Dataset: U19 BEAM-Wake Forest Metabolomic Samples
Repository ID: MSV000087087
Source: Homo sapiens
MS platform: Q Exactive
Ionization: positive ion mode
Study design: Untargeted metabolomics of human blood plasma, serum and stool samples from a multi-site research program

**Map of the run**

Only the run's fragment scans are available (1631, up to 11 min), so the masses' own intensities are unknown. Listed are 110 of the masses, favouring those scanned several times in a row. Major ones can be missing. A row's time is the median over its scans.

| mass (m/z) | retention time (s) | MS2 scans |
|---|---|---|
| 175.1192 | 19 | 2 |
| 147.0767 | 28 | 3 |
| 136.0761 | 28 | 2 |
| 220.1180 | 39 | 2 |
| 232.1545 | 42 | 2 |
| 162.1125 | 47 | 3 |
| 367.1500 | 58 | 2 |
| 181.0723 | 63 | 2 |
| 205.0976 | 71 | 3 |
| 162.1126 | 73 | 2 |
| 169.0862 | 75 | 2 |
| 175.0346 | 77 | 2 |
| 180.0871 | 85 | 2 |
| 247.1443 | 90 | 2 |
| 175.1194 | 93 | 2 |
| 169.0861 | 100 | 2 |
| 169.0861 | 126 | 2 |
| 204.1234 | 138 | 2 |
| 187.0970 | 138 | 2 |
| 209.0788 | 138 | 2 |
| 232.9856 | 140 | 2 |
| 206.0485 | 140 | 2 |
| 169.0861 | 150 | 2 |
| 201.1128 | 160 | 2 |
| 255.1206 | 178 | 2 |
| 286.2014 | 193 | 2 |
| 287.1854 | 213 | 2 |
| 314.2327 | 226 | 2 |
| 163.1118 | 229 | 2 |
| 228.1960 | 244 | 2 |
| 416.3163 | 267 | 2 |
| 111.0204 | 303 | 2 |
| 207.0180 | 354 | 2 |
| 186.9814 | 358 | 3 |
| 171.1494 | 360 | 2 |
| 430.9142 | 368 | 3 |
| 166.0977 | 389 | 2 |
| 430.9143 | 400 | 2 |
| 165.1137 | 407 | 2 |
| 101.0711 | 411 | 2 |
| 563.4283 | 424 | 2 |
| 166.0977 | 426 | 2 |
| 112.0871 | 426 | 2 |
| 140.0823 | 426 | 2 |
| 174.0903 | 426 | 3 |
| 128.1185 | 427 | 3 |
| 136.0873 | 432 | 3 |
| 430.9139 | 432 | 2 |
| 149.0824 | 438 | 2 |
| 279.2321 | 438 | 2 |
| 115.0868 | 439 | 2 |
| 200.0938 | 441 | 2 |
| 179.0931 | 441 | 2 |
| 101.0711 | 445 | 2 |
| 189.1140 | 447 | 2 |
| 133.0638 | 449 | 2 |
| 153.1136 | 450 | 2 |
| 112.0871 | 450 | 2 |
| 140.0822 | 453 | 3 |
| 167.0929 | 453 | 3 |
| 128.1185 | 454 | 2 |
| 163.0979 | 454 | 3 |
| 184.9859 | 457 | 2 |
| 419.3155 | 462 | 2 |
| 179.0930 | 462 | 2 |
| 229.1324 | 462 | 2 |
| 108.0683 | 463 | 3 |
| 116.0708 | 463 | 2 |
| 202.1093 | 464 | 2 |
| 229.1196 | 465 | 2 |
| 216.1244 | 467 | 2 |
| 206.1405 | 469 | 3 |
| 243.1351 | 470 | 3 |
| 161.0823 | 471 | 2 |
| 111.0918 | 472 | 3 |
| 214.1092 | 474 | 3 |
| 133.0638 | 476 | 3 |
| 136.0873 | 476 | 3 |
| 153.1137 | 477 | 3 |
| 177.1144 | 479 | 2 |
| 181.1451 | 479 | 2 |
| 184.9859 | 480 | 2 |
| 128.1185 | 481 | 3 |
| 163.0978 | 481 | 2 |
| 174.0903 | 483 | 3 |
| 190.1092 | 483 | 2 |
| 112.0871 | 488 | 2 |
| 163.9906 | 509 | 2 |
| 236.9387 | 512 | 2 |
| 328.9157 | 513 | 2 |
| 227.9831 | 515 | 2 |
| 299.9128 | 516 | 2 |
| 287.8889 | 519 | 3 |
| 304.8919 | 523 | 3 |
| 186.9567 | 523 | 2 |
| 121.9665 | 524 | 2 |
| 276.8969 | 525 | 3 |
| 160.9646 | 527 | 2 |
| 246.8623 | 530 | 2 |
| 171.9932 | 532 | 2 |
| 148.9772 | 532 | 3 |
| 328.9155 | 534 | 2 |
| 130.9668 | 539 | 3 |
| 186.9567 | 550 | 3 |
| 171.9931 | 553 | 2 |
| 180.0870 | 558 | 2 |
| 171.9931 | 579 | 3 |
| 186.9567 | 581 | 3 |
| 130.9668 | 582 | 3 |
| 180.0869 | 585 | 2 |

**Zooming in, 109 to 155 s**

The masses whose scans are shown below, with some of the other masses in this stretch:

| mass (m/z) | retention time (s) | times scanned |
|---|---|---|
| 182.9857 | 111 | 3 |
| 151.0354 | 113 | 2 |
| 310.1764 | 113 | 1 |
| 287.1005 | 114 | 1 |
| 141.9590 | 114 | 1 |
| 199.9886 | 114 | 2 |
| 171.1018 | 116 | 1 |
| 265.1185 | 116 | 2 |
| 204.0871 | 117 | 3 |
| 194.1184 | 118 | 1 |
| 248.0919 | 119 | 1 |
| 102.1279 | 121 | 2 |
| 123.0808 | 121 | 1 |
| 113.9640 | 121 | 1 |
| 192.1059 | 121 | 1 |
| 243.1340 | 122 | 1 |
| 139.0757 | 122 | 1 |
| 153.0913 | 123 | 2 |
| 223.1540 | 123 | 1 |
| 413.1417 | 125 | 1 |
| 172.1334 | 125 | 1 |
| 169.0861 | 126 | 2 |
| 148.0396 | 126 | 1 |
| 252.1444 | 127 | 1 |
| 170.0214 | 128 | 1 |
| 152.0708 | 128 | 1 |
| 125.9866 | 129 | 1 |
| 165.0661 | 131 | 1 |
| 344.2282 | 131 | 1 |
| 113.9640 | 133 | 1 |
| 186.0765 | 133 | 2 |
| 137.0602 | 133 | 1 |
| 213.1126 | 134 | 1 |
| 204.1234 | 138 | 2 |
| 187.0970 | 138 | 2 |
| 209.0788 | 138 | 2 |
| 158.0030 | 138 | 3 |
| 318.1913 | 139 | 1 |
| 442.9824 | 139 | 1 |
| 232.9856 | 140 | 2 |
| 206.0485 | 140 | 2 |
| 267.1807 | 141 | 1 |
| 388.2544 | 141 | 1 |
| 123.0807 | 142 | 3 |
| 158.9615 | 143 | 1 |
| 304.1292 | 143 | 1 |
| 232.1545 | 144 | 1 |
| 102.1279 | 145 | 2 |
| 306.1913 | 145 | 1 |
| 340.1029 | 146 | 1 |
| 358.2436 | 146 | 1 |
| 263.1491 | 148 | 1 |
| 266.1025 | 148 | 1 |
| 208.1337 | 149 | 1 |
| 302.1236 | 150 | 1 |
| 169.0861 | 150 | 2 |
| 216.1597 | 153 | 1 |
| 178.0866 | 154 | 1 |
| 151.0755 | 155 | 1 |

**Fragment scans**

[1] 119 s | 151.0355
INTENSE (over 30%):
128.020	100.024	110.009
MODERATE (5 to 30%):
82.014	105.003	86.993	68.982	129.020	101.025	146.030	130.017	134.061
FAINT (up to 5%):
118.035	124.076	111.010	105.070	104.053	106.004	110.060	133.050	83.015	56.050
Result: Probably not a sample metabolite as such: magnesium adduct ion, MgC5H7N2O2+. (p = 0.79)

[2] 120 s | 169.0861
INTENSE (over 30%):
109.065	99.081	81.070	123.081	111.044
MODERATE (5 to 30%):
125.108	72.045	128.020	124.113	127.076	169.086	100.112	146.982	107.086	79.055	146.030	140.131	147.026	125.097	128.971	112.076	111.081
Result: Ion C9H13O3+, likely [M+H]+ of C9H12O3; structure open. (p = 0.76).
Candidates for C9H12O3 [M+H]+, with the chance of each: 4,4-dimethyl-3-(2-oxopropylidene)oxolan-2-one, CC(=O)C=C1C(=O)OCC1(C)C (15%); Epoxyoxophorone, CC1(C)CC(=O)C2OC2(C)C1=O (7%); something else (78%)
Peak formulas, by exact mass: 169.086 C9H13O3+ (precursor); 127.076 C7H11O2+ (C2H2O lost); 125.097 C8H13O+ (CO2 lost); 123.081 C8H11O+ (CH2O2 lost); 111.081 C7H11O+ (C2H2O2 lost); 111.044 C6H7O2+ (C3H6O lost); 109.065 C7H9O+ (C2H4O2 lost); 107.086 C8H11+ (CH2O3 lost); 99.081 C6H11O+ (C3H2O2 lost); 81.070 C6H9+ (C3H4O3 lost); 79.055 C6H7+ (C3H6O3 lost)

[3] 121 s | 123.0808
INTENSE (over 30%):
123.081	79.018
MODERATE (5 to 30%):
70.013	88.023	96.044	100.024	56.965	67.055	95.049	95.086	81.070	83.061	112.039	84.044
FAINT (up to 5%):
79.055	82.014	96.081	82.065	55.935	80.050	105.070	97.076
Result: Ion C8H11O+, likely [M+H]+ of C8H10O; structure open.

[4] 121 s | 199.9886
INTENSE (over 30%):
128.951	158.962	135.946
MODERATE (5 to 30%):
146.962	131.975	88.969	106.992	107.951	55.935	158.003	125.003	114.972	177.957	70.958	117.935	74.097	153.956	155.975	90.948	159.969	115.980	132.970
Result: Reads as inorganic or metal-containing ion. (p = 0.80)

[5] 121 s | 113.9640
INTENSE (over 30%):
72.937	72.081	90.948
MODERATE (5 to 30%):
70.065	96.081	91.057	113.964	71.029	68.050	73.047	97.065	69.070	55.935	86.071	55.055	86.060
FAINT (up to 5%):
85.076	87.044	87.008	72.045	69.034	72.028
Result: Probably not a sample metabolite as such: iron adduct ion, FeC2H4NO+. (p = 0.97)

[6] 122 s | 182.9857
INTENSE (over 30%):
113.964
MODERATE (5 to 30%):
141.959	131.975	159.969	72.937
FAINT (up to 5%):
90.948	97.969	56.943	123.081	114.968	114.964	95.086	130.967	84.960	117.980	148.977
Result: Reads as inorganic or metal-containing ion. (p = 0.80)

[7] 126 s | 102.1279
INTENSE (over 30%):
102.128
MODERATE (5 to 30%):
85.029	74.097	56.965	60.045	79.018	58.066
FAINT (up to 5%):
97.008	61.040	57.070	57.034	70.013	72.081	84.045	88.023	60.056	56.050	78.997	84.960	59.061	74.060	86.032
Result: Ion C6H16N+, likely [M+H]+ of C6H15N; structure open.

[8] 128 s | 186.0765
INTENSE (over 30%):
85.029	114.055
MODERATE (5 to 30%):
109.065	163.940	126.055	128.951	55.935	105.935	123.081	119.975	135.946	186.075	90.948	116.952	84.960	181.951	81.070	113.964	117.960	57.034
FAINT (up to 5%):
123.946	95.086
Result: Tentative composition C8H12NO4+. This spectrum alone may not be enough to confirm it. (p = 0.83).
Peak formulas, by exact mass: 186.075 C8H12NO4+ (precursor); 126.055 C6H8NO2+ (C2H4O2 lost); 114.055 C5H8NO2+ (C3H4O2 lost); 109.065 C7H9O+ (CH3NO3 lost); 95.086 C7H11+ (CHNO4 lost); 85.029 C4H5O2+; 81.070 C6H9+; 57.034 C3H5O+

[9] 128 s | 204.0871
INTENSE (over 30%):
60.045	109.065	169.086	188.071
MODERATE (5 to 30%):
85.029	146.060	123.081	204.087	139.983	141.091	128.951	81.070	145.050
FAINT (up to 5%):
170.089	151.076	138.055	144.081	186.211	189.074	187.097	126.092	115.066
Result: Tentative composition C8H14NO5+. This spectrum alone may not be enough to confirm it. (p = 0.55).
Peak formulas, by exact mass: 204.087 C8H14NO5+ (precursor); 145.050 C6H9O4+ (C2H5NO lost); 109.065 C7H9O+ (CH5NO4 lost); 85.029 C4H5O2+; 81.070 C6H9+; 60.045 C2H6NO+

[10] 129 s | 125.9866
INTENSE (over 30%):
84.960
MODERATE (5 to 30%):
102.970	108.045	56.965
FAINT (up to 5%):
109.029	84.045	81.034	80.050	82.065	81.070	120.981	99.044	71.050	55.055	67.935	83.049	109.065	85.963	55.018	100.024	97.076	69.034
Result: Probably not a sample metabolite as such: calcium adduct ion, CaC3H4NO2+. (p = 0.65)

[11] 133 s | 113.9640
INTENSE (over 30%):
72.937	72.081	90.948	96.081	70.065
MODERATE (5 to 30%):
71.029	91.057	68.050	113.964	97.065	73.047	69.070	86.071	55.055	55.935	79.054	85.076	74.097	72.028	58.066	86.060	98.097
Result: Probably not a sample metabolite as such: iron adduct ion, FeC2H4NO+. A better scan would help confirm this. (p = 0.95)

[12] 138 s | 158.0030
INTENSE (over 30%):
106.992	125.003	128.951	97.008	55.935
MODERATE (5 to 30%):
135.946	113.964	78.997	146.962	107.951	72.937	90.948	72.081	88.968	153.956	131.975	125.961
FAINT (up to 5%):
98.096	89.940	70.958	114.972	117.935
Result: Reads as inorganic or metal-containing ion. A better scan would help confirm this. (p = 0.78)

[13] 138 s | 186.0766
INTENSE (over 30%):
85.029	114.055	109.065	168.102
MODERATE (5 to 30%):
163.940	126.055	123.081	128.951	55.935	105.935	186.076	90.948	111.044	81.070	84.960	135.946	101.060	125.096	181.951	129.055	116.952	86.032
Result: Reads as inorganic or metal-containing ion. A better scan would help confirm this. (p = 0.78)

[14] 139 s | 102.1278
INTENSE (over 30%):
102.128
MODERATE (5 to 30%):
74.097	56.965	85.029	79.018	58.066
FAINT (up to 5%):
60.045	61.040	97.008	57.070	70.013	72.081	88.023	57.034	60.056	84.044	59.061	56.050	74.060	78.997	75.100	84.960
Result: Ion C6H16N+, likely [M+H]+ of C6H15N; structure open.

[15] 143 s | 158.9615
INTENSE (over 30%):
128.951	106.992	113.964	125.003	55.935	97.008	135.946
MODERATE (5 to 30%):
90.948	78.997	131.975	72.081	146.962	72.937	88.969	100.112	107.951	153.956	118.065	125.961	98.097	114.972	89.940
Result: Reads as salt cluster ion. (p = 0.80)

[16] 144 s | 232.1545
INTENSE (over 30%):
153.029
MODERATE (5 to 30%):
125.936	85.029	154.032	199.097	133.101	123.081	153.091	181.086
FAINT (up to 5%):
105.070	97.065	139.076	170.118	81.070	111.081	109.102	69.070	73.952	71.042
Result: Tentative composition C11H22NO4+. A better scan would help confirm this. Some main peaks are unassigned, so the spectrum may be mixed.

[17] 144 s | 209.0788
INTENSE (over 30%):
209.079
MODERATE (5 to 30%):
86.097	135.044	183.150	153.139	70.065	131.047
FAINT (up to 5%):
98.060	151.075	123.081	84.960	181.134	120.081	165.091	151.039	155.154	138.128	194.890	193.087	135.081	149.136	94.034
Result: By mass alone: 123.081 C8H11O+, 98.060 C5H8NO+, 70.065 C4H8N+. Possible markers: 70.065 (proline immonium).

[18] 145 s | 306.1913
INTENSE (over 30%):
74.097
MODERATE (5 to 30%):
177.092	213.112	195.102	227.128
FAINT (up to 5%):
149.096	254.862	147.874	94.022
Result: The ion is C14H28NO6+. (p = 0.97).
Peak formulas, by exact mass: 227.128 C12H19O4+; 213.112 C11H17O4+; 195.102 C11H15O3+; 177.092 C11H13O2+

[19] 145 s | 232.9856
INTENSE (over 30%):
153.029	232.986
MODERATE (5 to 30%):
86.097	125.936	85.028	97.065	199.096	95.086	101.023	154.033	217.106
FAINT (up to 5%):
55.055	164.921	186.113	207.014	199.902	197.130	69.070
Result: Mass differences fit SO3 to 153.029. By mass alone: 101.023 C4H5O3+, 85.028 C4H5O2+.

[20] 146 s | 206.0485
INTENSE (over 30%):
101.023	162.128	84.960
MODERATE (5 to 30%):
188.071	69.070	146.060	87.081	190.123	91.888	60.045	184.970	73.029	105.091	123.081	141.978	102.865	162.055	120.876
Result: By mass alone: 101.023 C4H5O3+, 87.081 C5H11O+, 73.029 C3H5O2+, 69.070 C5H9+, 60.045 C2H6NO+.

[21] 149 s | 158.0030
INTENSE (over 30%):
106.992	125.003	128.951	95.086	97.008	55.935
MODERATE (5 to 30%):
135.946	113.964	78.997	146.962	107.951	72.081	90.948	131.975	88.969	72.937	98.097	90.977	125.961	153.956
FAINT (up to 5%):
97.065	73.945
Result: Reads as inorganic or metal-containing ion. A better scan would help confirm this. (p = 0.78)

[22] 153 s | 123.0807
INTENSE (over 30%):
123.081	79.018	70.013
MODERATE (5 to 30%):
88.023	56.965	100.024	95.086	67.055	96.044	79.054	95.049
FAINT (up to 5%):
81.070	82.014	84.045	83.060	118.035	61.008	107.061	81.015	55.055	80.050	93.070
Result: Ion C8H11O+, likely [M+H]+ of C8H10O; structure open.

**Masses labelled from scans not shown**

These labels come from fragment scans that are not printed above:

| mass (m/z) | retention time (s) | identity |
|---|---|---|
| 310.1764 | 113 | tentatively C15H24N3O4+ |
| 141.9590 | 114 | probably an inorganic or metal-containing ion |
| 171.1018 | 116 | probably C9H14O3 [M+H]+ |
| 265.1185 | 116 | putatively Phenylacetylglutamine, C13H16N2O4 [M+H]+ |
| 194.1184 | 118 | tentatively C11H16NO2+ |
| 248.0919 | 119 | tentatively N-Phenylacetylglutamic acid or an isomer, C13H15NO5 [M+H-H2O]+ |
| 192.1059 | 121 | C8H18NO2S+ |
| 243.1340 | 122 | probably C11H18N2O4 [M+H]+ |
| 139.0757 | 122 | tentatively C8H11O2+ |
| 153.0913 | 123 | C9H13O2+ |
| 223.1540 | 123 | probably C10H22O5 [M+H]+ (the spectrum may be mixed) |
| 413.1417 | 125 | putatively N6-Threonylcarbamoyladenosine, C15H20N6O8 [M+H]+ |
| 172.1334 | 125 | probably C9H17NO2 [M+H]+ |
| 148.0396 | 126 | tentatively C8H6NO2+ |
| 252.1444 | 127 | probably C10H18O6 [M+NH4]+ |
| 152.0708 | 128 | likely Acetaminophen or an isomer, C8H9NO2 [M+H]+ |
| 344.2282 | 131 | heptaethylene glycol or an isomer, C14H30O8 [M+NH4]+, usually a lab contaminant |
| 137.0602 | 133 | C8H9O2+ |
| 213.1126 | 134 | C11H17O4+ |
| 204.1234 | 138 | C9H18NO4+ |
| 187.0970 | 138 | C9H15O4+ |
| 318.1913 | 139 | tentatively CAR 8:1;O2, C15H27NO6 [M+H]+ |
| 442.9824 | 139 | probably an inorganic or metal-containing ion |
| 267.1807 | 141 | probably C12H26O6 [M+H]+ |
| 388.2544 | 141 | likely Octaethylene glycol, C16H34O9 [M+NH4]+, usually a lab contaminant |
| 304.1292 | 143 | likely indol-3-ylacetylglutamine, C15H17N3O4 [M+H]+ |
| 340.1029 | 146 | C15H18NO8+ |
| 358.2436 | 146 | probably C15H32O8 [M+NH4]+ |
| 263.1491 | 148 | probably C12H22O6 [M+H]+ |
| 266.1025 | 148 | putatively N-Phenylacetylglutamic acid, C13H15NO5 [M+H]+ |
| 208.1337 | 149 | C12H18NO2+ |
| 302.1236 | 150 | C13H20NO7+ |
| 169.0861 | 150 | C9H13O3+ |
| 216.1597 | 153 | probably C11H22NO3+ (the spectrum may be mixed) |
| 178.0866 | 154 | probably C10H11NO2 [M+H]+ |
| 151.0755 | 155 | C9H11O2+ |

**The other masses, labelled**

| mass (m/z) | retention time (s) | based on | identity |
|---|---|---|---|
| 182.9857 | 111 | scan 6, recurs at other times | probably an inorganic or metal-containing ion (perhaps background, or a peak's tail) |
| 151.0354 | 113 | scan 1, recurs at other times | probably a magnesium adduct ion (perhaps background, or a peak's tail) |
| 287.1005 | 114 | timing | probably [M+Na]+ of the molecule that gives 265.1185 (putatively Phenylacetylglutamine) |
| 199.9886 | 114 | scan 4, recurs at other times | probably an inorganic or metal-containing ion (perhaps background, or a peak's tail) |
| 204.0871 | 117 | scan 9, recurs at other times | tentatively C8H14NO5+ (perhaps background, or a peak's tail) |
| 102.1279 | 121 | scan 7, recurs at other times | probably C6H15N [M+H]+ (perhaps background, or a peak's tail) |
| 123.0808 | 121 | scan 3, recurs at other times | probably C8H10O [M+H]+ (perhaps background, or a peak's tail) |
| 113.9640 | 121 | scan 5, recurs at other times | probably an iron adduct ion (perhaps background, or a peak's tail) |
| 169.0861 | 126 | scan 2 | probably C9H12O3 [M+H]+ |
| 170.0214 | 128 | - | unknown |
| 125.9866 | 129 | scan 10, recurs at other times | probably a calcium adduct ion (perhaps background, or a peak's tail) |
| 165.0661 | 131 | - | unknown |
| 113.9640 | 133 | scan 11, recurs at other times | probably an iron adduct ion (perhaps background, or a peak's tail) |
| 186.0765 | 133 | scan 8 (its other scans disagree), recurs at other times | tentatively C8H12NO4+ (perhaps background, or a peak's tail) |
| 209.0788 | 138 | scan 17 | unknown |
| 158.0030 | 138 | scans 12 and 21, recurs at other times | probably an inorganic or metal-containing ion (perhaps background, or a peak's tail) |
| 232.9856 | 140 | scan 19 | unknown |
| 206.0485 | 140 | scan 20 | unknown |
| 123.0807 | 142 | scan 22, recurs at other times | probably C8H10O [M+H]+ (perhaps background, or a peak's tail) |
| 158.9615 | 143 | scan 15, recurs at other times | probably a salt cluster ion (perhaps background, or a peak's tail) |
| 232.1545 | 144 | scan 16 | tentatively C11H22NO4+ (the spectrum may be mixed) |
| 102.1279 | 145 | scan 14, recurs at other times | probably C6H15N [M+H]+ (perhaps background, or a peak's tail) |
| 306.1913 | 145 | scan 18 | C14H28NO6+ |

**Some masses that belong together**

- At 116 s, 2 masses probably come from one molecule, putatively Phenylacetylglutamine (C13H16N2O4): 265.1185 [M+H]+ and 287.1005 [M+Na]+.